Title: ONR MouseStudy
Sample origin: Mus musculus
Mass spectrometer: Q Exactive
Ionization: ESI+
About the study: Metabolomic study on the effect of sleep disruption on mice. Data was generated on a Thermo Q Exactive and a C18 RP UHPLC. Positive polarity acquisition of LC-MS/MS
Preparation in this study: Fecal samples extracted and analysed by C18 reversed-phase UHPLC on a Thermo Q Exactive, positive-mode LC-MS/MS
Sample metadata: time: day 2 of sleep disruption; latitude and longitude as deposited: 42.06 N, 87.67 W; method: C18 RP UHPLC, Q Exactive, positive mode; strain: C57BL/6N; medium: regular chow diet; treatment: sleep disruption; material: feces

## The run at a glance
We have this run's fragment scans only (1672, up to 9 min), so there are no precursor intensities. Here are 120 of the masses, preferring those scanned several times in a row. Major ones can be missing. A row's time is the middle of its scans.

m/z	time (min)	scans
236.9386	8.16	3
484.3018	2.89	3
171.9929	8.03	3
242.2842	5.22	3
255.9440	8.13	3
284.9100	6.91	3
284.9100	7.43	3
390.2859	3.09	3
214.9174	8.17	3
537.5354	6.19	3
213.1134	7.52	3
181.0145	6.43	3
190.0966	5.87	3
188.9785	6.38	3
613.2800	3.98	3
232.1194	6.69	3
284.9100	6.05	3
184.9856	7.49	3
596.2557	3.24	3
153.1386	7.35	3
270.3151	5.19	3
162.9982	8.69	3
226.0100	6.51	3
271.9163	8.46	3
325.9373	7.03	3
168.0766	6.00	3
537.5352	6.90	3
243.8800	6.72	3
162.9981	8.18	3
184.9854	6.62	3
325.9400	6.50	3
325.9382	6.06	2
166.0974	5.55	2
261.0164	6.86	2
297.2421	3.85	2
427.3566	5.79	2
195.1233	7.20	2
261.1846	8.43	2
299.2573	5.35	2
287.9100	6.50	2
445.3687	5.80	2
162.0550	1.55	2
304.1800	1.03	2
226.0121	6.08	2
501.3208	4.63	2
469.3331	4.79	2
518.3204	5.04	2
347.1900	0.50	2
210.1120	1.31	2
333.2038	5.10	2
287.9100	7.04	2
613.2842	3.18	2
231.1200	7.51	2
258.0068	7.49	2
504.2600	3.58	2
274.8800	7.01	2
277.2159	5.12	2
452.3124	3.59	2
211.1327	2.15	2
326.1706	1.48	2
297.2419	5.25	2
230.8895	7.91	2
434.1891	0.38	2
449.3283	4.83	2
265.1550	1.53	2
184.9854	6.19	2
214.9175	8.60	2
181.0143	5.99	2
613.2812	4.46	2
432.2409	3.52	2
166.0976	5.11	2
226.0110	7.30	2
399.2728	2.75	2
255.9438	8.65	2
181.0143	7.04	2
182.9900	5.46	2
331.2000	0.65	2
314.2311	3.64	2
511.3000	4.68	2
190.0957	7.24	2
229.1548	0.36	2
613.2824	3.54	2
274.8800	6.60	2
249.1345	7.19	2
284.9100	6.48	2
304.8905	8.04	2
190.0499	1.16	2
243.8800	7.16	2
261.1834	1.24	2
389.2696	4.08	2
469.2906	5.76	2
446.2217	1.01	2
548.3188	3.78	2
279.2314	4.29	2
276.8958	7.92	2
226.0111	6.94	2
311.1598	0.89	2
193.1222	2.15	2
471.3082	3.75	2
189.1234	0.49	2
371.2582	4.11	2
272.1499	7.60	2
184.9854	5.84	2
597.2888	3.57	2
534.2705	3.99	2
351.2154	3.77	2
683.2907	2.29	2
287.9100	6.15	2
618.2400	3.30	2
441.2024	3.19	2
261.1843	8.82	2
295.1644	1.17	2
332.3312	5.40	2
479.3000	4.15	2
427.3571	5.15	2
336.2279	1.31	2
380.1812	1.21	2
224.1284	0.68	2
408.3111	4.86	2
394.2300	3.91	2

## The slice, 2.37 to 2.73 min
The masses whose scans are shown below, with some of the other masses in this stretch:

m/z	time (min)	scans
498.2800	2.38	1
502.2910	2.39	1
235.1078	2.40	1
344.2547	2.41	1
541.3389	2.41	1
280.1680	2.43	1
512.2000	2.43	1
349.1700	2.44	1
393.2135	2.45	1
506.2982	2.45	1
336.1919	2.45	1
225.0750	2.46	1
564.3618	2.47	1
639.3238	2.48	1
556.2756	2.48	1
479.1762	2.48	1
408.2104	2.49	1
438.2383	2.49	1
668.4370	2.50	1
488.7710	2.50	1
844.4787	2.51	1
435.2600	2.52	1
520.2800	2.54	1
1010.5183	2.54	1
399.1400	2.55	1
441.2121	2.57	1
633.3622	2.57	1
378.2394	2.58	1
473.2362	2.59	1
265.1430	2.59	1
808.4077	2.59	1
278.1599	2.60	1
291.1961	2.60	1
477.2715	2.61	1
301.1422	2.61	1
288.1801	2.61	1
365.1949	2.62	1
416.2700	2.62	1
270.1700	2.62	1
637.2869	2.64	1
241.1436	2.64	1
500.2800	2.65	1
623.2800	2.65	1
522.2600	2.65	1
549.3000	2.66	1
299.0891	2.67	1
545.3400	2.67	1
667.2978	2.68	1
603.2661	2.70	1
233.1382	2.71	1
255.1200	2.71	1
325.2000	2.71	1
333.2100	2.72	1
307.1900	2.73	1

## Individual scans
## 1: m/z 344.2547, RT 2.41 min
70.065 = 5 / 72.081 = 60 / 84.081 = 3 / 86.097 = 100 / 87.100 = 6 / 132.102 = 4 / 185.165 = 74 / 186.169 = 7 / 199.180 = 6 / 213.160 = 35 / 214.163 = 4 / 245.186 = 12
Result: Likely formula C17H33N3O4 ([M+H]+, ion C17H34N3O4+). Class: Polypeptides.
Chance of each structure for C17H33N3O4 [M+H]+:
  Val-Ile-Ile, CCC(C)C(NC(=O)C(NC(=O)C(N)C(C)C)C(C)CC)C(=O)O 0.06
  Val-Ile-Leu, CCC(C)C(NC(=O)C(N)C(C)C)C(=O)NC(CC(C)C)C(=O)O 0.04
  Val-Leu-Ile, CCC(C)C(NC(=O)C(CC(C)C)NC(=O)C(N)C(C)C)C(=O)O 0.03
  something else 0.87
Assigned peaks:
  70.065 = C4H8N+
  72.081 = C4H10N+
  86.097 = C5H12N+
  185.165 = C10H21N2O+
  199.180 = C11H23N2O+
  213.160 = C11H21N2O2+
  245.186 = C12H25N2O3+

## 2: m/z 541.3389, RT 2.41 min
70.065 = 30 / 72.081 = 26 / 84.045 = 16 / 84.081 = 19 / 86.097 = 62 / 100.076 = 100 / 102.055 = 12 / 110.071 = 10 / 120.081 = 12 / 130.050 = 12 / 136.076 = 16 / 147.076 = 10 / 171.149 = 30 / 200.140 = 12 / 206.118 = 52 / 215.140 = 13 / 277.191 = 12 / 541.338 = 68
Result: Tentative composition C30H45N4O5+.
Chance of each structure for C30H44N4O5 [M+H]+:
  CC(=O)NCCCNCCCCN(CCCNC(=O)CCc1ccc(O)cc1)C(=O)CCc1ccc(O)cc1 (in silico) 0.11
  something else 0.89
Assigned peaks:
  70.065 = C4H8N+
  72.081 = C4H10N+
  84.045 = C4H6NO+
  84.081 = C5H10N+
  86.097 = C5H12N+
  100.076 = C5H10NO+
  102.055 = C4H8NO2+
  110.071 = C5H8N3+
  120.081 = C8H10N+
  130.050 = C5H8NO3+
  136.076 = C8H10NO+
  147.076 = C5H11N2O3+
  171.149 = C9H19N2O+
  200.140 = C9H18N3O2+
  206.118 = C12H16NO2+
  215.140 = C10H19N2O3+
  277.191 = C16H25N2O2+
  541.338 = C30H45N4O5+ precursor

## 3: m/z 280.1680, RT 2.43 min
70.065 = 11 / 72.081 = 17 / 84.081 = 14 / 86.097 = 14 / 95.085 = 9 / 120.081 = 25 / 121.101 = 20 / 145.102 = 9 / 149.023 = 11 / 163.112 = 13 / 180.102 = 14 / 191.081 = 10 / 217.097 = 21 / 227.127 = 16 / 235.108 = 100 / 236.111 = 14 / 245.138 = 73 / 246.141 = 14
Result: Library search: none. No confident formula. Low-mass fragments fit 145.102 C11H13+, 121.101 C9H13+, 120.081 C8H10N+, 95.085 C7H11+, 86.097 C5H12N+, 84.081 C5H10N+, 72.081 C4H10N+, 70.065 C4H8N+.

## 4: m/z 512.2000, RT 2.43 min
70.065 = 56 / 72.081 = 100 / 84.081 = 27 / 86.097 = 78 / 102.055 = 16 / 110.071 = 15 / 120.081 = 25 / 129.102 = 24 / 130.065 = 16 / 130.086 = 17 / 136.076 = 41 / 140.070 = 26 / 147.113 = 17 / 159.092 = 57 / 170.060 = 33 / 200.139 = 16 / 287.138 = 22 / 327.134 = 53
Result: Tentative composition C26H30N3O8+. This scan alone may not settle the call.
Assigned peaks:
  70.065 = C4H8N+
  72.081 = C4H10N+
  84.081 = C5H10N+
  86.097 = C5H12N+
  102.055 = C4H8NO2+
  110.071 = C5H8N3+
  120.081 = C8H10N+
  129.102 = C6H13N2O+
  130.065 = C9H8N+
  130.086 = C6H12NO2+
  136.076 = C8H10NO+
  140.070 = C7H10NO2+
  147.113 = C6H15N2O2+
  159.092 = C10H11N2+
  170.060 = C11H8NO+
  200.139 = C9H18N3O2+
  287.138 = C16H19N2O3+
  327.134 = C18H19N2O4+

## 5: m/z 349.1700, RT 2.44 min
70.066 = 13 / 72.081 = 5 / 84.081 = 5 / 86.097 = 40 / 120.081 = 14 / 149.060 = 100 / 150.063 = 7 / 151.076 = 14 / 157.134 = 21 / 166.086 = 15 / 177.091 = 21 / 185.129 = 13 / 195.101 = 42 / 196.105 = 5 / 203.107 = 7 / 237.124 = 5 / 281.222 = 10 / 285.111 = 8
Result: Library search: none. No confident formula. Low-mass fragments fit 120.081 C8H10N+, 86.097 C5H12N+, 84.081 C5H10N+, 70.066 C4H8N+.

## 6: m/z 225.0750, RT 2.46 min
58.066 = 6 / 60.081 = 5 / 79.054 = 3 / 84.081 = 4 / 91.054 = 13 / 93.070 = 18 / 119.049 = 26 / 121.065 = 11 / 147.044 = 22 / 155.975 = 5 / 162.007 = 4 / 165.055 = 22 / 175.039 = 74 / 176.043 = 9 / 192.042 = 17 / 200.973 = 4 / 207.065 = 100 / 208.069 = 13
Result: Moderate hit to Sinapic acid, COc1cc(C=CC(=O)O)cc(OC)c1O; C11H12O5 as [M+H]+. The formula is firmer than the structure.
Assigned peaks:
  91.054 = C7H7+
  93.070 = C7H9+
  119.049 = C8H7O+
  147.044 = C9H7O2+
  165.055 = C9H9O3+
  175.039 = C10H7O3+
  192.042 = C10H8O4+•
  207.065 = C11H11O4+

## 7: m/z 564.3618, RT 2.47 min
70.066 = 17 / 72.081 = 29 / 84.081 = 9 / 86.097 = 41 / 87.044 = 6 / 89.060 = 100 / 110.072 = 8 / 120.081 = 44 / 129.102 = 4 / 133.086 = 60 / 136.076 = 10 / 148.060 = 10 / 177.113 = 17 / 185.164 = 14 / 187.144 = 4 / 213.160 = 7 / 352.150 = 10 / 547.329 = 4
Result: Ion formula C24H54NO13+; adduct and structure open.
Assigned peaks:
  87.044 = C4H7O2+
  89.060 = C4H9O2+
  133.086 = C6H13O3+
  177.113 = C8H17O4+
  547.329 = C24H51O13+

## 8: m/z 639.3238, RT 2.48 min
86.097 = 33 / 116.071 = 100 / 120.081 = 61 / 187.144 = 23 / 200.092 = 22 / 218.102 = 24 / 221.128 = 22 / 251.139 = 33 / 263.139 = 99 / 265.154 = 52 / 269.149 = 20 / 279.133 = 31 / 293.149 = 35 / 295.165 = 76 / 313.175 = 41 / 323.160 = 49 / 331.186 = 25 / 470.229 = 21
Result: Likely formula C30H46N4O11 ([M+H]+, ion C30H47N4O11+).
Chance of each structure for C30H46N4O11 [M+H]+:
  CC(C)CC(NC(=O)C(NCC(=O)C(O)C(O)C(O)CO)C(C)O)C(=O)NC(Cc1ccccc1)C(=O)N1CCCC1C(=O)O (in silico) 0.18
  something else 0.82
Assigned peaks:
  86.097 = C5H12N+
  116.071 = C5H10NO2+
  120.081 = C8H10N+
  187.144 = C9H19N2O2+
  200.092 = C9H14NO4+
  218.102 = C9H16NO5+
  221.128 = C12H17N2O2+
  251.139 = C13H19N2O3+
  263.139 = C14H19N2O3+
  265.154 = C14H21N2O3+
  269.149 = C13H21N2O4+
  279.133 = C14H19N2O4+
  293.149 = C15H21N2O4+
  295.165 = C15H23N2O4+
  313.175 = C15H25N2O5+
  323.160 = C16H23N2O5+
  331.186 = C15H27N2O6+

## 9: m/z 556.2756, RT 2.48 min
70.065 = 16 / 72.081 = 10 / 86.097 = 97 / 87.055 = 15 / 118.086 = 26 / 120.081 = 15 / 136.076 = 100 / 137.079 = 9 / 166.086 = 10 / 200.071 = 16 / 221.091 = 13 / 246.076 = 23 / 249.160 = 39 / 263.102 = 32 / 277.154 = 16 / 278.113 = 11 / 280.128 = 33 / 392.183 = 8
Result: Likely formula C28H37N5O7 ([M+H]+, ion C28H38N5O7+). Class: Polypeptides.
Chance of each structure for C28H37N5O7 [M+H]+:
  CCC(C)C(N)C(=O)NC(Cc1ccc(O)cc1)C(=O)NC(CC(N)=O)C(=O)NC(Cc1ccccc1)C(=O)O (in silico) 0.12
  something else 0.88
Assigned peaks:
  70.065 = C4H8N+
  72.081 = C4H10N+
  86.097 = C5H12N+
  87.055 = C3H7N2O+
  118.086 = C5H12NO2+
  120.081 = C8H10N+
  136.076 = C8H10NO+
  166.086 = C9H12NO2+
  200.071 = C12H10NO2+
  249.160 = C14H21N2O2+
  263.102 = C13H15N2O4+
  278.113 = C13H16N3O4+
  280.128 = C13H18N3O4+

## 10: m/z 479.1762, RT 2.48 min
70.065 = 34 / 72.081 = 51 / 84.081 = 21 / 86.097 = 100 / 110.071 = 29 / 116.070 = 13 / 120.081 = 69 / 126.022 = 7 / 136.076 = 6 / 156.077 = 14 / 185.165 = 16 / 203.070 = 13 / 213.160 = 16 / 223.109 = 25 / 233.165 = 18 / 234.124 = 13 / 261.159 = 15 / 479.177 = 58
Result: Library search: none. No confident formula. Low-mass fragments fit 120.081 C8H10N+, 116.070 C5H10NO2+, 86.097 C5H12N+, 84.081 C5H10N+, 72.081 C4H10N+, 70.065 C4H8N+.

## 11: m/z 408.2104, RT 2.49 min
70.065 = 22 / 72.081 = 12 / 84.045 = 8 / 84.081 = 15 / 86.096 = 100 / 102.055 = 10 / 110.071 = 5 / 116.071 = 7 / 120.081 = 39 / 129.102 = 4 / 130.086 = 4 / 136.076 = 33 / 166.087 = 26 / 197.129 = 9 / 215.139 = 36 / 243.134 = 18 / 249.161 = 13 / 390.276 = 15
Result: Formula only (level 4): C20H29N3O6, [M+H]+.
Assigned peaks:
  70.065 = C4H8N+
  72.081 = C4H10N+
  84.045 = C4H6NO+
  84.081 = C5H10N+
  86.096 = C5H12N+
  102.055 = C4H8NO2+
  110.071 = C5H8N3+
  116.071 = C5H10NO2+
  120.081 = C8H10N+
  129.102 = C6H13N2O+
  130.086 = C6H12NO2+
  136.076 = C8H10NO+
  166.087 = C9H12NO2+
  197.129 = C10H17N2O2+
  215.139 = C10H19N2O3+
  243.134 = C11H19N2O4+
  249.161 = C14H21N2O2+

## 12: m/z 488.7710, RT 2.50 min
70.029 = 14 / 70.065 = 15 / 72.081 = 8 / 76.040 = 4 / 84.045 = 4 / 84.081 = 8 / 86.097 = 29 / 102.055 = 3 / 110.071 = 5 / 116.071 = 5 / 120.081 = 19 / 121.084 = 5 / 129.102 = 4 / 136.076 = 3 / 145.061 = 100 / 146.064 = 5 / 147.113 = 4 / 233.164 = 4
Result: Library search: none. No confident formula. Low-mass fragments fit 120.081 C8H10N+, 86.097 C5H12N+, 84.081 C5H10N+, 72.081 C4H10N+, 70.065 C4H8N+, 70.029 C3H4NO+.

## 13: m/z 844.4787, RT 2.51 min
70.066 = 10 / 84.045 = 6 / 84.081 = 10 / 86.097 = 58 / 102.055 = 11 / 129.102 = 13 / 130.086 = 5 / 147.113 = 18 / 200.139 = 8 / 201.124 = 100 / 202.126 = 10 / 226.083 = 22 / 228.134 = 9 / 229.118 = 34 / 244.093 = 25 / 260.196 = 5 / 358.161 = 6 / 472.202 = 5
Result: Likely formula C37H65N9O13 ([M+H]+, ion C37H66N9O13+).
Assigned peaks:
  70.066 = C4H8N+
  84.045 = C4H6NO+
  84.081 = C5H10N+
  86.097 = C5H12N+
  102.055 = C4H8NO2+
  129.102 = C6H13N2O+
  130.086 = C6H12NO2+
  147.113 = C6H15N2O2+
  200.139 = C9H18N3O2+
  201.124 = C9H17N2O3+
  228.134 = C10H18N3O3+
  229.118 = C10H17N2O4+

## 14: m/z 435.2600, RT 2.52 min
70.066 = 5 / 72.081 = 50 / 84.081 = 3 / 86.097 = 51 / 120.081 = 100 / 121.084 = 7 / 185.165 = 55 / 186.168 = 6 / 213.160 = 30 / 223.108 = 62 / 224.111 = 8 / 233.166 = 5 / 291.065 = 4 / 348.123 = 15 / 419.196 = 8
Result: Likely formula C22H34N4O5 ([M+H]+, ion C22H35N4O5+). Class: Polypeptides.
Chance of each structure for C22H34N4O5 [M+H]+:
  CC(C)CC(NC(=O)C(N)C(C)C)C(=O)NC(Cc1ccccc1)C(=O)NCC(=O)O (in silico) 0.12
  CCC(C)C(NC(=O)C(N)C(C)C)C(=O)NC(Cc1ccccc1)C(=O)NCC(=O)O (in silico) 0.03
  something else 0.85
Assigned peaks:
  70.066 = C4H8N+
  72.081 = C4H10N+
  86.097 = C5H12N+
  120.081 = C8H10N+
  185.165 = C10H21N2O+
  213.160 = C11H21N2O2+
  223.108 = C11H15N2O3+
  233.166 = C14H21N2O+

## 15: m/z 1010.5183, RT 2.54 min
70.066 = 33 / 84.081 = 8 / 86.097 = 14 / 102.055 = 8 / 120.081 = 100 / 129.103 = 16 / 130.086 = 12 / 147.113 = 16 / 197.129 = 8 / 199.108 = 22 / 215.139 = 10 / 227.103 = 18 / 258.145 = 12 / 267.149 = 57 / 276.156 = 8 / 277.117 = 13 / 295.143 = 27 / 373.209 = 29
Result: Ion formula C49H72N9O14+; adduct and structure open.
Assigned peaks:
  70.066 = C4H8N+
  84.081 = C5H10N+
  86.097 = C5H12N+
  102.055 = C4H8NO2+
  120.081 = C8H10N+
  129.103 = C6H13N2O+
  130.086 = C6H12NO2+
  147.113 = C6H15N2O2+
  197.129 = C10H17N2O2+
  199.108 = C9H15N2O3+
  215.139 = C10H19N2O3+
  267.149 = C17H19N2O+

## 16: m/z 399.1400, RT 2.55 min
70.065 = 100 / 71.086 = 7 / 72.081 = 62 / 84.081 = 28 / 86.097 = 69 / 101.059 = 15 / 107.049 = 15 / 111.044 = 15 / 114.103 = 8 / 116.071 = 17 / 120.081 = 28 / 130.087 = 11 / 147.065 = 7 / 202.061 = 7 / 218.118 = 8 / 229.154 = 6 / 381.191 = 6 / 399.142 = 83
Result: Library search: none. No confident formula. Low-mass fragments fit 130.087 C6H12NO2+, 120.081 C8H10N+, 116.071 C5H10NO2+, 86.097 C5H12N+, 84.081 C5H10N+, 72.081 C4H10N+, 71.086 C5H11+, 70.065 C4H8N+.

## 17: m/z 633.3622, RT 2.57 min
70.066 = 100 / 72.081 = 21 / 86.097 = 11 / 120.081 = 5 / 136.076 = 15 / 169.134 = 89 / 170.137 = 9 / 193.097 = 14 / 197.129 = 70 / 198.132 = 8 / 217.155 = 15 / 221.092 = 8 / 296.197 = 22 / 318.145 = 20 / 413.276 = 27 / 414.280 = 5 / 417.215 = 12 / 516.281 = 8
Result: Likely formula C31H48N6O8 ([M+H]+, ion C31H49N6O8+). Class: Polypeptides.
Chance of each structure for C31H48N6O8 [M+H]+:
  CC(C)C(NC(=O)C(NC(=O)C(NC(=O)C1CCCN1C(=O)C(Cc1ccc(O)cc1)NC(=O)CN)C(C)C)C(C)C)C(=O)O (in silico) 0.22
  something else 0.78
Assigned peaks:
  70.066 = C4H8N+
  72.081 = C4H10N+
  86.097 = C5H12N+
  120.081 = C8H10N+
  136.076 = C8H10NO+
  169.134 = C9H17N2O+
  193.097 = C10H13N2O2+
  197.129 = C10H17N2O2+
  217.155 = C10H21N2O3+
  221.092 = C11H13N2O3+
  296.197 = C15H26N3O3+
  318.145 = C16H20N3O4+
  413.276 = C20H37N4O5+
  417.215 = C21H29N4O5+
  516.281 = C26H38N5O6+

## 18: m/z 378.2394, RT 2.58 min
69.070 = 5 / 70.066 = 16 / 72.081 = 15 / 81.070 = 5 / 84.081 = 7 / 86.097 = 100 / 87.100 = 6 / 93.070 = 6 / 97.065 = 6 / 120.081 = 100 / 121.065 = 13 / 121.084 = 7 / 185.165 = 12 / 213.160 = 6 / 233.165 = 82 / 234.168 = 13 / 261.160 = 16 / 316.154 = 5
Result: Likely formula C20H31N3O4 ([M+H]+, ion C20H32N3O4+).
Chance of each structure for C20H31N3O4 [M+H]+:
  Ile-Phe-Val, CCC(C)C(N)C(=O)NC(Cc1ccccc1)C(=O)NC(C(=O)O)C(C)C 0.23
  Leu-Phe-Val, CC(C)CC(N)C(=O)NC(Cc1ccccc1)C(=O)NC(C(=O)O)C(C)C 0.05
  Leu-Val-Phe, CC(C)CC(N)C(=O)NC(C(=O)NC(Cc1ccccc1)C(=O)O)C(C)C 0.04
  something else 0.68
Assigned peaks:
  69.070 = C5H9+
  70.066 = C4H8N+
  72.081 = C4H10N+
  81.070 = C6H9+
  84.081 = C5H10N+
  86.097 = C5H12N+
  93.070 = C7H9+
  97.065 = C6H9O+
  120.081 = C8H10N+
  121.065 = C8H9O+
  185.165 = C10H21N2O+
  213.160 = C11H21N2O2+
  233.165 = C14H21N2O+
  261.160 = C15H21N2O2+

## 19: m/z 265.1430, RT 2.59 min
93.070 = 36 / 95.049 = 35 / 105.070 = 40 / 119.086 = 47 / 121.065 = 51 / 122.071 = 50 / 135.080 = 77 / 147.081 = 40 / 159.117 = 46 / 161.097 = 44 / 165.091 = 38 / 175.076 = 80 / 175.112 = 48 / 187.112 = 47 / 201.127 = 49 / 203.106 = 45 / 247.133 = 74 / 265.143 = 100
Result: Ion formula C15H21O4+; adduct and structure open.
Assigned peaks:
  93.070 = C7H9+
  95.049 = C6H7O+
  105.070 = C8H9+
  119.086 = C9H11+
  121.065 = C8H9O+
  135.080 = C9H11O+
  147.081 = C10H11O+
  159.117 = C12H15+
  161.097 = C11H13O+
  165.091 = C10H13O2+
  175.076 = C11H11O2+
  175.112 = C12H15O+
  187.112 = C13H15O+
  201.127 = C14H17O+
  203.106 = C13H15O2+
  247.133 = C15H19O3+
  265.143 = C15H21O4+ precursor

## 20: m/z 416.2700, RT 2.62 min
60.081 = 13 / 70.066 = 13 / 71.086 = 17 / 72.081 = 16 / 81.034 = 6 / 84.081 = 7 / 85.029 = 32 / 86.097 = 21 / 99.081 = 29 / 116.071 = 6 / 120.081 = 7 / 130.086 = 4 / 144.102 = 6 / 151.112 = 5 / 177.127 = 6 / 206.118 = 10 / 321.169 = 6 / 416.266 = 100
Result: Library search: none. No confident formula. Low-mass fragments fit 120.081 C8H10N+, 116.071 C5H10NO2+, 86.097 C5H12N+, 85.029 C4H5O2+, 84.081 C5H10N+, 72.081 C4H10N+, 71.086 C5H11+, 70.066 C4H8N+, 60.081 C3H10N+.

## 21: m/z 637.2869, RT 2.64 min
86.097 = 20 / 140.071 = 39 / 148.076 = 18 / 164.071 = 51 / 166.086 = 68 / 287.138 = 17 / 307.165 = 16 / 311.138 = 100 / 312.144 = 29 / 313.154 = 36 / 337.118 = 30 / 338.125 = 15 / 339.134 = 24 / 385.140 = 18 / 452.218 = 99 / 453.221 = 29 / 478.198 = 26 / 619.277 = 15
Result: Likely formula C33H40N4O9 ([M+H]+, ion C33H41N4O9+).
Chance of each structure for C33H40N4O9 [M+H]+:
  CC1=C(CCC(=O)O)C(=Cc2[nH]c(CC3NC(=O)C(C(O)CO)=C3C)c(C)c2CCC(=O)O)N=C1C=C1NC(=O)C(C)=C1CCO (in silico) 0.06
  Cc1c(C=O)[nH]c(Cc2[nH]c3c(c2C)C(=O)C(C(=O)O)C3c2[nH]c(CC3NC(=O)C(CO)C3C)c(C)c2CCC(=O)O)c1CCO (in silico) 0.04
  something else 0.90
Assigned peaks:
  86.097 = C5H12N+
  140.071 = C7H10NO2+
  148.076 = C9H10NO+
  164.071 = C9H10NO2+
  166.086 = C9H12NO2+
  287.138 = C16H19N2O3+
  307.165 = C16H23N2O4+
  311.138 = C18H19N2O3+
  313.154 = C18H21N2O3+
  337.118 = C19H17N2O4+
  338.125 = C16H20NO7+
  339.134 = C19H19N2O4+
  385.140 = C20H21N2O6+
  452.218 = C25H30N3O5+
  478.198 = C26H28N3O6+
  619.277 = C33H39N4O8+

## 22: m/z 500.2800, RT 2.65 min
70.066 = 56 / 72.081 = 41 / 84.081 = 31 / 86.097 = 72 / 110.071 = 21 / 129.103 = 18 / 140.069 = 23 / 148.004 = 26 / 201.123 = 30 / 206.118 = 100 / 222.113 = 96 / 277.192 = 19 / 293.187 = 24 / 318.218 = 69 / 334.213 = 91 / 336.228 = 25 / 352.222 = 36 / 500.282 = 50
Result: Likely formula C27H37N3O6 ([M+H]+, ion C27H38N3O6+). Class: Phenols.
Chance of each structure for C27H37N3O6 [M+H]+:
  CC(=O)NCCCCN(CCCNC(=O)CCc1ccc(O)cc1)C(=O)CCc1ccc(O)c(O)c1 (in silico) 0.11
  CC(=O)NCCCCN(CCCNC(=O)CCc1ccc(O)c(O)c1)C(=O)CCc1ccc(O)cc1 (in silico) 0.03
  something else 0.86
Assigned peaks:
  70.066 = C4H8N+
  72.081 = C4H10N+
  84.081 = C5H10N+
  86.097 = C5H12N+
  110.071 = C5H8N3+
  129.103 = C6H13N2O+
  201.123 = C9H17N2O3+
  206.118 = C12H16NO2+
  222.113 = C12H16NO3+
  277.192 = C16H25N2O2+
  293.187 = C16H25N2O3+
  318.218 = C18H28N3O2+
  334.213 = C18H28N3O3+
  336.228 = C18H30N3O3+
  352.222 = C18H30N3O4+

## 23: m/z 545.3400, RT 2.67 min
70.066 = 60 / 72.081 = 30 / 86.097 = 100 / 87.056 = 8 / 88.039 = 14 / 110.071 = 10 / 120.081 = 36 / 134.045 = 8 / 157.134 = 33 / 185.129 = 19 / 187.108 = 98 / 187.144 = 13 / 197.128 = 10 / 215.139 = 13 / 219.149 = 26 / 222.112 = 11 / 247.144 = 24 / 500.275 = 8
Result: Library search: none. No confident formula. Low-mass fragments fit 120.081 C8H10N+, 88.039 C3H6NO2+, 87.056 C3H7N2O+, 86.097 C5H12N+, 72.081 C4H10N+, 70.066 C4H8N+.

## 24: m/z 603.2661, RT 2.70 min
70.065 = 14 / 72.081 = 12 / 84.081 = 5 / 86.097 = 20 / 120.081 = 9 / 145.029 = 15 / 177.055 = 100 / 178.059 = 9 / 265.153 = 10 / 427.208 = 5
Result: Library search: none. No confident formula. Low-mass fragments fit 120.081 C8H10N+, 86.097 C5H12N+, 72.081 C4H10N+, 70.065 C4H8N+.

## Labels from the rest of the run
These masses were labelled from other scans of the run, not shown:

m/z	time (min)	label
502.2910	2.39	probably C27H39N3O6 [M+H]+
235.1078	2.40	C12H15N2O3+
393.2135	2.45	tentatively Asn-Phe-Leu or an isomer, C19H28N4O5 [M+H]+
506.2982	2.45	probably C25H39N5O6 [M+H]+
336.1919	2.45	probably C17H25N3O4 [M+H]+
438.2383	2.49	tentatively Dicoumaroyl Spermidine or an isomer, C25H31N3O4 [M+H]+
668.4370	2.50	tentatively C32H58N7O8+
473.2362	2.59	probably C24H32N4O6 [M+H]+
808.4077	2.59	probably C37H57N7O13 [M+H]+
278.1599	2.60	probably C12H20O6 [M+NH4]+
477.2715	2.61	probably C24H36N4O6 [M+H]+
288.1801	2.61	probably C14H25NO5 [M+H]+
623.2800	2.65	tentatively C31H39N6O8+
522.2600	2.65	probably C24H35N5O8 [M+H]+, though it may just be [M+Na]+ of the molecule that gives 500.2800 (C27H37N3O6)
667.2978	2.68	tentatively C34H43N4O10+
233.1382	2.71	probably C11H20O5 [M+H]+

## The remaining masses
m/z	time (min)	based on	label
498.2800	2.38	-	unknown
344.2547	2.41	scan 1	probably C17H33N3O4 [M+H]+
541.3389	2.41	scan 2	tentatively C30H45N4O5+
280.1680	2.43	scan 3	unknown
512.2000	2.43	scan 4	tentatively C26H30N3O8+
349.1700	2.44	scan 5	unknown
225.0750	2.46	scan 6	tentatively Sinapic acid or an isomer, C11H12O5 [M+H]+
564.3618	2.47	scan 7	C24H54NO13+
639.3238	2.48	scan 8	probably C30H46N4O11 [M+H]+
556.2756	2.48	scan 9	probably C28H37N5O7 [M+H]+
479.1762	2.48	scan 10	unknown
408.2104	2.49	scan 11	probably C20H29N3O6 [M+H]+
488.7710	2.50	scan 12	unknown
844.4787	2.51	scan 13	probably C37H65N9O13 [M+H]+
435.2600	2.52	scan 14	probably C22H34N4O5 [M+H]+
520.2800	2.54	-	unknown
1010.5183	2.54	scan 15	C49H72N9O14+
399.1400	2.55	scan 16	unknown
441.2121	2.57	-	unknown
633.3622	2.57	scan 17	probably C31H48N6O8 [M+H]+
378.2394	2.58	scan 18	probably C20H31N3O4 [M+H]+
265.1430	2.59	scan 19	C15H21O4+
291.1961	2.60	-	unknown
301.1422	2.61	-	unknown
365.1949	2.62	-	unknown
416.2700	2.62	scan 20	unknown
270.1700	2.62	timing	probably [M+H-H2O]+ of the molecule that gives 288.1801 (C14H25NO5)
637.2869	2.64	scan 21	probably C33H40N4O9 [M+H]+
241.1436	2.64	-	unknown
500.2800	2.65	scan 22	probably C27H37N3O6 [M+H]+
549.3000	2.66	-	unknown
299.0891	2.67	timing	probably [M+K]+ of the molecule that gives 278.1599 (C12H20O6)
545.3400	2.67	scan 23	unknown
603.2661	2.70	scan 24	unknown
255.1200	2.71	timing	probably [M+Na]+ of the molecule that gives 233.1382 (C11H20O5)
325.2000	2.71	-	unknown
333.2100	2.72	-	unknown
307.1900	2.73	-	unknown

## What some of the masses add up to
- At 2.60 min, 2 masses probably come from one molecule, C12H20O6: 278.1599 [M+NH4]+ and 299.0891 [M+K]+.
- At 2.61 min, 2 masses probably come from one molecule, C14H25NO5: 288.1801 [M+H]+ and 270.1700 [M+H-H2O]+.
- At 2.71 min, 2 masses probably come from one molecule, C11H20O5: 233.1382 [M+H]+ and 255.1200 [M+Na]+.